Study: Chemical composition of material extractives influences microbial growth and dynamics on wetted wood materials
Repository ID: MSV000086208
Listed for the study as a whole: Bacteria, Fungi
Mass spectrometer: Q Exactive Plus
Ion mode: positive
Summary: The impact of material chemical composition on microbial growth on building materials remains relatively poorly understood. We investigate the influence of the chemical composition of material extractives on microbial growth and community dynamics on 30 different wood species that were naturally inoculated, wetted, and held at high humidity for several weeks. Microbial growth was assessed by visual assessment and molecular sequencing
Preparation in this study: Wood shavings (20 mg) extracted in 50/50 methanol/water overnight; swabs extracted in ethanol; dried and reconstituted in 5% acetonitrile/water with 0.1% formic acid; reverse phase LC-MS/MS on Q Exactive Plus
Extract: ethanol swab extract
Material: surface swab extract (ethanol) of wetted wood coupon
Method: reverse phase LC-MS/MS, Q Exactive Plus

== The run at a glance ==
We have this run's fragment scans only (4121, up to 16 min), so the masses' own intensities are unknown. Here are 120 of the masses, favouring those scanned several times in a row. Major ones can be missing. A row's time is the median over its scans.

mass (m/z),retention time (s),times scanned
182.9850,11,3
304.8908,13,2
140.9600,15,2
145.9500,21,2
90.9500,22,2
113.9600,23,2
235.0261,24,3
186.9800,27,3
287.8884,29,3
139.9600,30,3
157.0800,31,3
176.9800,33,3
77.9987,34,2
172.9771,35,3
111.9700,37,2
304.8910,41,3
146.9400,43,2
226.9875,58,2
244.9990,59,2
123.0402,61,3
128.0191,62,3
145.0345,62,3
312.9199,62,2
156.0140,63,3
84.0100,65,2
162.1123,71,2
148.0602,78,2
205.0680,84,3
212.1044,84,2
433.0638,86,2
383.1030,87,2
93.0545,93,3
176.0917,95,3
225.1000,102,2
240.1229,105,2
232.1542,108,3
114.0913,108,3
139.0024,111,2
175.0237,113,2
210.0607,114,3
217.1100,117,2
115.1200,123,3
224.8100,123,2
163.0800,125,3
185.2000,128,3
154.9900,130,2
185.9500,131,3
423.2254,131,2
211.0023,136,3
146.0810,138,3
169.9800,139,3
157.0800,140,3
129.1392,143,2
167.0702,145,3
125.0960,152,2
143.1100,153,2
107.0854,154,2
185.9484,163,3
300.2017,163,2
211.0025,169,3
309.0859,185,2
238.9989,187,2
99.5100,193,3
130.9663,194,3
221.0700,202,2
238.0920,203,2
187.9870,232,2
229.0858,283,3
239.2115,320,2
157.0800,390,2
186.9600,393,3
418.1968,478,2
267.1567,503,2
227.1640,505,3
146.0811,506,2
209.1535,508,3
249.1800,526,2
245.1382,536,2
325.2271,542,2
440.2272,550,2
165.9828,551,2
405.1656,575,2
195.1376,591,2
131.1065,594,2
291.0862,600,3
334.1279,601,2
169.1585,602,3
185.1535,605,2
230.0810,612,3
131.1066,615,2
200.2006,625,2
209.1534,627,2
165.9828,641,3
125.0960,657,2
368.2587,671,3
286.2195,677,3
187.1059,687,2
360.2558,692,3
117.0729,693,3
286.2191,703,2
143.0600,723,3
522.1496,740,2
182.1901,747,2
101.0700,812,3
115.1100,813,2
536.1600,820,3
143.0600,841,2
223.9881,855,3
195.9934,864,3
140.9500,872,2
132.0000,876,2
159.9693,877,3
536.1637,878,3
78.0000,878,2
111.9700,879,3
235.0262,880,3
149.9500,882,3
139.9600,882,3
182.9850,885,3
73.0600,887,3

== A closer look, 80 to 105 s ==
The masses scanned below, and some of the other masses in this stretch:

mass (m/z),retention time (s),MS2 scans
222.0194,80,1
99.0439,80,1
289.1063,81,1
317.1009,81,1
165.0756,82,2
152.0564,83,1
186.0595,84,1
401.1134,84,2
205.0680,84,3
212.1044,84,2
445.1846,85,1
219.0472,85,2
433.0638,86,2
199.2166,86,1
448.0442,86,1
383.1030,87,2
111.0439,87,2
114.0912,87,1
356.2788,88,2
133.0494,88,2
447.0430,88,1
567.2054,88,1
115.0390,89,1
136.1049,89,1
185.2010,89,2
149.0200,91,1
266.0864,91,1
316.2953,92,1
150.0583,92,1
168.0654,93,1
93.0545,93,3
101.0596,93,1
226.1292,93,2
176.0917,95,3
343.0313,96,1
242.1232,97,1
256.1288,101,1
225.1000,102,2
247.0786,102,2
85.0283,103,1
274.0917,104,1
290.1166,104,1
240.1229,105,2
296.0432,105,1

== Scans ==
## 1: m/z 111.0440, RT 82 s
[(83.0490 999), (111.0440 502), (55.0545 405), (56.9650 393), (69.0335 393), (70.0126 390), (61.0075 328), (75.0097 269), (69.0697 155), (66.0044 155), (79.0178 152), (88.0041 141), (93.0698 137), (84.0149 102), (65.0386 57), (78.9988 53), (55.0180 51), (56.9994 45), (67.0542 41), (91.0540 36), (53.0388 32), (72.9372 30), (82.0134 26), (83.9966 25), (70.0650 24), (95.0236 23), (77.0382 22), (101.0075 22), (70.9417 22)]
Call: The ion is C6H7O2+.
Fragment ions: 111.0440: C6H7O2+ (precursor) | 83.0490: C5H7O+ | 79.0178: C5H3O+ | 69.0335: C4H5O+ | 67.0542: C5H7+ | 65.0386: C5H5+ | 55.0545: C4H7+ | 55.0180: C3H3O+

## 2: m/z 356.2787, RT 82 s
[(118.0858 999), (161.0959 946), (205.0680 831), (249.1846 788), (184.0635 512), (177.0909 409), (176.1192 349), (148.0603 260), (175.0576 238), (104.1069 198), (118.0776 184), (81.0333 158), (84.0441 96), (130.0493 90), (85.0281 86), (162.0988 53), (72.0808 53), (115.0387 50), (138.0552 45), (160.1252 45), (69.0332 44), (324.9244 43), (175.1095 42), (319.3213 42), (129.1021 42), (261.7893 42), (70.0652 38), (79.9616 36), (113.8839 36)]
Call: Ion formula probably C20H38NO4+. This scan alone may not settle the call.
Fragment ions: 177.0909: C11H13O2+ | 175.1095: C12H15O+ | 161.0959: C11H13O+ | 115.0387: C5H7O3+ | 85.0281: C4H5O2+ | 81.0333: C5H5O+ | 69.0332: C4H5O+

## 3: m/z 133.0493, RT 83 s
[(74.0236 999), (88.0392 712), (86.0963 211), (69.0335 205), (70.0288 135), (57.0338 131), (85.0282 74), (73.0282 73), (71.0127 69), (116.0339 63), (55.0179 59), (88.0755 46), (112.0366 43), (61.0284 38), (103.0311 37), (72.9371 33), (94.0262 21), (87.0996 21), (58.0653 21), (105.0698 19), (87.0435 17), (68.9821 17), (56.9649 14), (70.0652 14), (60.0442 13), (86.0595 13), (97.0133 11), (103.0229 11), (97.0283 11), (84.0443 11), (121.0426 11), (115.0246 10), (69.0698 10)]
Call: Precursor loses CH2O2 + H2O to 69.0335. Low-mass fragments fit 88.0392 C3H6NO2+, 74.0236 C2H4NO2+, 73.0282 C3H5O2+, 71.0127 C3H3O2+, 70.0288 C3H4NO+, 57.0338 C3H5O+, 55.0179 C3H3O+.

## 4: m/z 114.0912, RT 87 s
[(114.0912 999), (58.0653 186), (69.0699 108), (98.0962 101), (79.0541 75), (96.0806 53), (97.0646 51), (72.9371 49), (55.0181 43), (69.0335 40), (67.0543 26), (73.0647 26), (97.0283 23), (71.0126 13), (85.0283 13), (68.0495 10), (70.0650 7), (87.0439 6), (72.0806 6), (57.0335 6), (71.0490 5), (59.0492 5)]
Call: Ion C6H12NO+, likely [M+H]+ of C6H11NO; structure open.
Possible structures (probability): Aminocaproic acid, NCCCCCC(=O)O as [M+H-H2O]+ (6%) | Caprolactam, OC1=NCCCCC1 as [M+H]+ (5%) | something else (89%)
Fragment ions: 114.0912: C6H12NO+ (precursor) | 97.0646: C6H9O+ | 96.0806: C6H10N+ | 79.0541: C6H7+ | 73.0647: C4H9O+ | 69.0699: C5H9+ | 69.0335: C4H5O+ | 68.0495: C4H6N+ | 67.0543: C5H7+ | 58.0653: C3H8N+ | 55.0181: C3H3O+

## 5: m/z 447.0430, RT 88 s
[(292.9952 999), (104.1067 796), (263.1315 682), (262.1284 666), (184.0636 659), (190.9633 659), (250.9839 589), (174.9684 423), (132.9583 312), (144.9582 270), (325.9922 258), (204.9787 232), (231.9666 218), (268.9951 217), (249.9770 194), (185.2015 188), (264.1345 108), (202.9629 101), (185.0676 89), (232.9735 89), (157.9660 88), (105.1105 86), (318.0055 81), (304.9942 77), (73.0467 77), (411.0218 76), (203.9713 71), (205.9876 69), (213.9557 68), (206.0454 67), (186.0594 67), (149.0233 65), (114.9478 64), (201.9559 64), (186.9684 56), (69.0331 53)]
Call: Likely inorganic or metal-containing ion.

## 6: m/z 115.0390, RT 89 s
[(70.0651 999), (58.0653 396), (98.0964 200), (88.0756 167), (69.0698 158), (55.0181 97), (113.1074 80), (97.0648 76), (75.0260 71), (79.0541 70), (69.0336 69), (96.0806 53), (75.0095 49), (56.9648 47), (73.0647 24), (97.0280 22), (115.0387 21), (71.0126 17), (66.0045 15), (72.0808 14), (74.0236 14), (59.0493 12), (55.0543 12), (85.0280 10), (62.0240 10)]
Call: Low-mass fragments fit 55.0181 C3H3O+.

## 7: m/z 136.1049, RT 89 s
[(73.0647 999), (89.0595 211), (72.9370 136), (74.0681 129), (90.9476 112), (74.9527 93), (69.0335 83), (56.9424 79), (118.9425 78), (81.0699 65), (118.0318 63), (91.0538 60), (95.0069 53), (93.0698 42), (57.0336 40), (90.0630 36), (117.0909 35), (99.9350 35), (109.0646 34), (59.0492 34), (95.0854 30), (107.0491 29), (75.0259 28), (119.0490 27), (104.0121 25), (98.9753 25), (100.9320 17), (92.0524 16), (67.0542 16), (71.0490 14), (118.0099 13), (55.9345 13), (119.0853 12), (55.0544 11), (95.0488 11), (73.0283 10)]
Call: Likely 2-(2-Ethoxyethoxy)ethanol, CCOCCOCCO (C6H14O3, [M+H]+). Likely class: Organooxygen compounds. What was isolated is the M+1 isotope of that ion.

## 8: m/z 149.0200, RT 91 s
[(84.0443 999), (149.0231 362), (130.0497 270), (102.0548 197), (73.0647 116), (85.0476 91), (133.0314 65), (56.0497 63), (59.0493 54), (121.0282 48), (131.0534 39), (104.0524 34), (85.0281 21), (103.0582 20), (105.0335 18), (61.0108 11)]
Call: Ion formula probably C6H6NaO3+. Another ion of the same compound would help confirm this. Much of the strong signal is not assigned to this ion.

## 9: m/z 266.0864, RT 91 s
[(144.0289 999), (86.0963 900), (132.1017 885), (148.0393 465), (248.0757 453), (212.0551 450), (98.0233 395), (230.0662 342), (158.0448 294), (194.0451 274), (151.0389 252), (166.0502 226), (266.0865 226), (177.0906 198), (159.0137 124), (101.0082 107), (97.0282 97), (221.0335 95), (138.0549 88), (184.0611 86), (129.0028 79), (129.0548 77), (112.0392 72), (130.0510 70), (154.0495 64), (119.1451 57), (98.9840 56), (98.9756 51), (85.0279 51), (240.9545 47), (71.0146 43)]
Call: Ion C9H16NO8+, likely [M+H]+ of C9H15NO8; structure open.
Fragment ions: 266.0865: C9H16NO8+ (precursor) | 248.0757: C9H14NO7+ | 230.0662: C9H12NO6+ | 212.0551: C9H10NO5+ | 194.0451: C9H8NO4+ | 184.0611: C8H10NO4+ | 166.0502: C8H8NO3+ | 158.0448: C6H8NO4+ | 154.0495: C7H8NO3+ | 151.0389: C8H7O3+ | 148.0393: C8H6NO2+ | 144.0289: C5H6NO4+ | 138.0549: C7H8NO2+ | 132.1017: C6H14NO2+ | 130.0510: C5H8NO3+ | 129.0548: C6H9O3+ | 112.0392: C5H6NO2+ | 98.0233: C4H4NO2+ | 97.0282: C5H5O2+ | 86.0963: C5H12N+ | 85.0279: C4H5O2+

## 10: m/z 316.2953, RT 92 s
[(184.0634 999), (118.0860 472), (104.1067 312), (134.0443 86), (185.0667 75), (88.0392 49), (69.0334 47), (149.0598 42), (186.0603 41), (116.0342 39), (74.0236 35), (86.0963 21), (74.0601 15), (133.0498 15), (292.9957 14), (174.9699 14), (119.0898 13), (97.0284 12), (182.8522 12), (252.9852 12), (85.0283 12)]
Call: Low-mass fragments fit 118.0860 C5H12NO2+, 104.1067 C5H14NO+.

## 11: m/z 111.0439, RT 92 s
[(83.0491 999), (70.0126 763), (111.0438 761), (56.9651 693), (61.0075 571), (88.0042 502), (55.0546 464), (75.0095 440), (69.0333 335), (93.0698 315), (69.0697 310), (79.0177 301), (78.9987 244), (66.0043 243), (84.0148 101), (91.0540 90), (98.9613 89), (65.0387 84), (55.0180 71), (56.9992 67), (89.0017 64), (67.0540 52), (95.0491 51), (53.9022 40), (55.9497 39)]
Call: Ion C6H7O2+, likely [M+H]+ of C6H6O2; structure open.

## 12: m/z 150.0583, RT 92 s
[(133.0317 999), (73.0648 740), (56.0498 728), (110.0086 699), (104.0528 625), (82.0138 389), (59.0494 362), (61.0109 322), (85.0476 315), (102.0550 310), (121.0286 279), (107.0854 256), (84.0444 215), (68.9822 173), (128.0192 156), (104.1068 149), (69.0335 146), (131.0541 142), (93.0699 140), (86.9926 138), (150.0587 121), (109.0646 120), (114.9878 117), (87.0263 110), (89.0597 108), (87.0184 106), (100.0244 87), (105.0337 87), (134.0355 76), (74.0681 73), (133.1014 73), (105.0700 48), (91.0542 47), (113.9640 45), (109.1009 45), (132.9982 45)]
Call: Ion C5H12NO2S+, likely [M+H]+ of C5H11NO2S; structure open.
Possible structures for C5H11NO2S [M+H]+ (probability): Methionine, CSCCC(N)C(=O)O (26%) | something else (74%)
Fragment ions: 150.0587: C5H12NO2S+ (precursor) | 133.0317: C5H9O2S+ | 104.0528: C4H10NS+ | 102.0550: C4H8NO2+ | 89.0597: C4H9O2+ | 87.0263: C4H7S+ | 84.0444: C4H6NO+ | 73.0648: C4H9O+ | 69.0335: C4H5O+ | 61.0109: C2H5S+ | 59.0494: C3H7O+ | 56.0498: C3H6N+

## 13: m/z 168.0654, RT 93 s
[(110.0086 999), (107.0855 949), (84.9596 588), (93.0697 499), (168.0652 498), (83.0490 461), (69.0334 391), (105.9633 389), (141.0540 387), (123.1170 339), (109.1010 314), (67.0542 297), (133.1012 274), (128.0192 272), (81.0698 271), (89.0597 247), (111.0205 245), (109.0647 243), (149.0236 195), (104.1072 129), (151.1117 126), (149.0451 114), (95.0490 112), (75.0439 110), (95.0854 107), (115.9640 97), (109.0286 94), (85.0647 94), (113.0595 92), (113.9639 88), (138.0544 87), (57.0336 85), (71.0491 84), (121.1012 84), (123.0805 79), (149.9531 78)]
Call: Ion formula probably C8H10NO3+. Much of the strong signal is not assigned to this ion.

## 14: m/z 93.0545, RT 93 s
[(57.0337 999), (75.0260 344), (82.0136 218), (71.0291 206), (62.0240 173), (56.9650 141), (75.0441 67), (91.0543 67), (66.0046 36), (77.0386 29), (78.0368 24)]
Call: [M+H]+ of C3H8O3; best candidate, uncertain: Glycerol, OCC(O)CO. Much of the strong signal is not assigned to this ion.

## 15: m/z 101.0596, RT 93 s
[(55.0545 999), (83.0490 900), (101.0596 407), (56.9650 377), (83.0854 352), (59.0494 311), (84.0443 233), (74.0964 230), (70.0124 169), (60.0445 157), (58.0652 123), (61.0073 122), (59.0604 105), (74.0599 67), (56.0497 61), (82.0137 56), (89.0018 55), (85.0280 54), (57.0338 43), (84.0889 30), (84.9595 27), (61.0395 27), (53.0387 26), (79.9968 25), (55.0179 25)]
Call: Ion C5H9O2+, likely [M+H]+ of C5H8O2; structure open.
Possible structures for C5H8O2 [M+H]+ (probability): Acetylacetone, CC(=O)CC(C)=O (25%) | 4-Oxopentanal, CC(=O)CCC=O (11%) | Glutaraldehyde, O=CCCCC=O (7%) | 5-valerolactone, O=C1CCCCO1 (6%) | something else (51%)
Fragment ions: 101.0596: C5H9O2+ (precursor) | 85.0280: C4H5O2+ | 83.0490: C5H7O+ | 59.0494: C3H7O+ | 57.0338: C3H5O+ | 55.0545: C4H7+

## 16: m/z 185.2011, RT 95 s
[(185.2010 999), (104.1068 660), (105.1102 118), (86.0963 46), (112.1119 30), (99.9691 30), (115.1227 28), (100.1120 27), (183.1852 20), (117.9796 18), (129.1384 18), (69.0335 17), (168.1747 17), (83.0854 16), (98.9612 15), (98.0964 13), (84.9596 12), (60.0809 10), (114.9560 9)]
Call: Low-mass fragments fit 86.0963 C5H12N+.

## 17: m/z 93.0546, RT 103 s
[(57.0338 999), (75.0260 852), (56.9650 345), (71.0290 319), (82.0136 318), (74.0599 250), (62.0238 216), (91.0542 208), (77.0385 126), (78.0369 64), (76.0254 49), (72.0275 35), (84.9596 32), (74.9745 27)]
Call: [M+H]+ of C3H8O3; best candidate, uncertain: Glycerol, OCC(O)CO. Much of the strong signal is not assigned to this ion.

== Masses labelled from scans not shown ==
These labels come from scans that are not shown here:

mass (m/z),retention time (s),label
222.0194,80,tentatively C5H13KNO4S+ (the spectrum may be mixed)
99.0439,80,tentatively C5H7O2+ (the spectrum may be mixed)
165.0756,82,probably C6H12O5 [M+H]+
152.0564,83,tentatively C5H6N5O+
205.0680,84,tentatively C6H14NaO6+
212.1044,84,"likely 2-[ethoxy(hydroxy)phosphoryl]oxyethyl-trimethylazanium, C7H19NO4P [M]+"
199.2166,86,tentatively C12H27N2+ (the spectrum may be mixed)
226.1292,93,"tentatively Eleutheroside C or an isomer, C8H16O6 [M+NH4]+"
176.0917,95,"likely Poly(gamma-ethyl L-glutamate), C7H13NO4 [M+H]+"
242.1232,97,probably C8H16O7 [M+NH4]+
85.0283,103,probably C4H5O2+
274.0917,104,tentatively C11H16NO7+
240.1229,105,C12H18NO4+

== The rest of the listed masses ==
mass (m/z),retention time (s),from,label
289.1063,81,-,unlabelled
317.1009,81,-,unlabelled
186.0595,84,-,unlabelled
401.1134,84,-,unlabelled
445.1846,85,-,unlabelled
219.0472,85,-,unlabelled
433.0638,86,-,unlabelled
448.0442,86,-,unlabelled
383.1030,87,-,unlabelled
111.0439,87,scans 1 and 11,probably C6H6O2 [M+H]+
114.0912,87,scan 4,probably C6H11NO [M+H]+
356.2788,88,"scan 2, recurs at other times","tentatively C20H38NO4+ (perhaps background, or a peak's tail)"
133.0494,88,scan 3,unlabelled
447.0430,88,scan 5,probably an inorganic or metal-containing ion
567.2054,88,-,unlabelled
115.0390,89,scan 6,unlabelled
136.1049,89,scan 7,perhaps an isotope peak of C6H15O3+
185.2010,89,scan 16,unlabelled
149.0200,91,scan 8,tentatively C6H6NaO3+ (the spectrum may be mixed)
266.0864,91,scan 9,probably C9H15NO8 [M+H]+
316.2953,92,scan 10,unlabelled
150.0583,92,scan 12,probably C5H11NO2S [M+H]+
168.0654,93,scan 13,tentatively C8H10NO3+ (the spectrum may be mixed)
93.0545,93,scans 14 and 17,"tentatively Glycerol, C3H8O3 [M+H]+ (the spectrum may be mixed)"
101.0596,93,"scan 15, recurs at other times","probably C5H8O2 [M+H]+ (perhaps background, or a peak's tail)"
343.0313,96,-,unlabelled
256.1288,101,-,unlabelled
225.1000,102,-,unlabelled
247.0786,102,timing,probably [M+Na]+ of the molecule that gives 242.1232 (C8H16O7)
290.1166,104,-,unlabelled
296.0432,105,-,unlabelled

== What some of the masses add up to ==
- At 97 s, 2 masses probably come from one molecule, C8H16O7: 242.1232 [M+NH4]+ and 247.0786 [M+Na]+.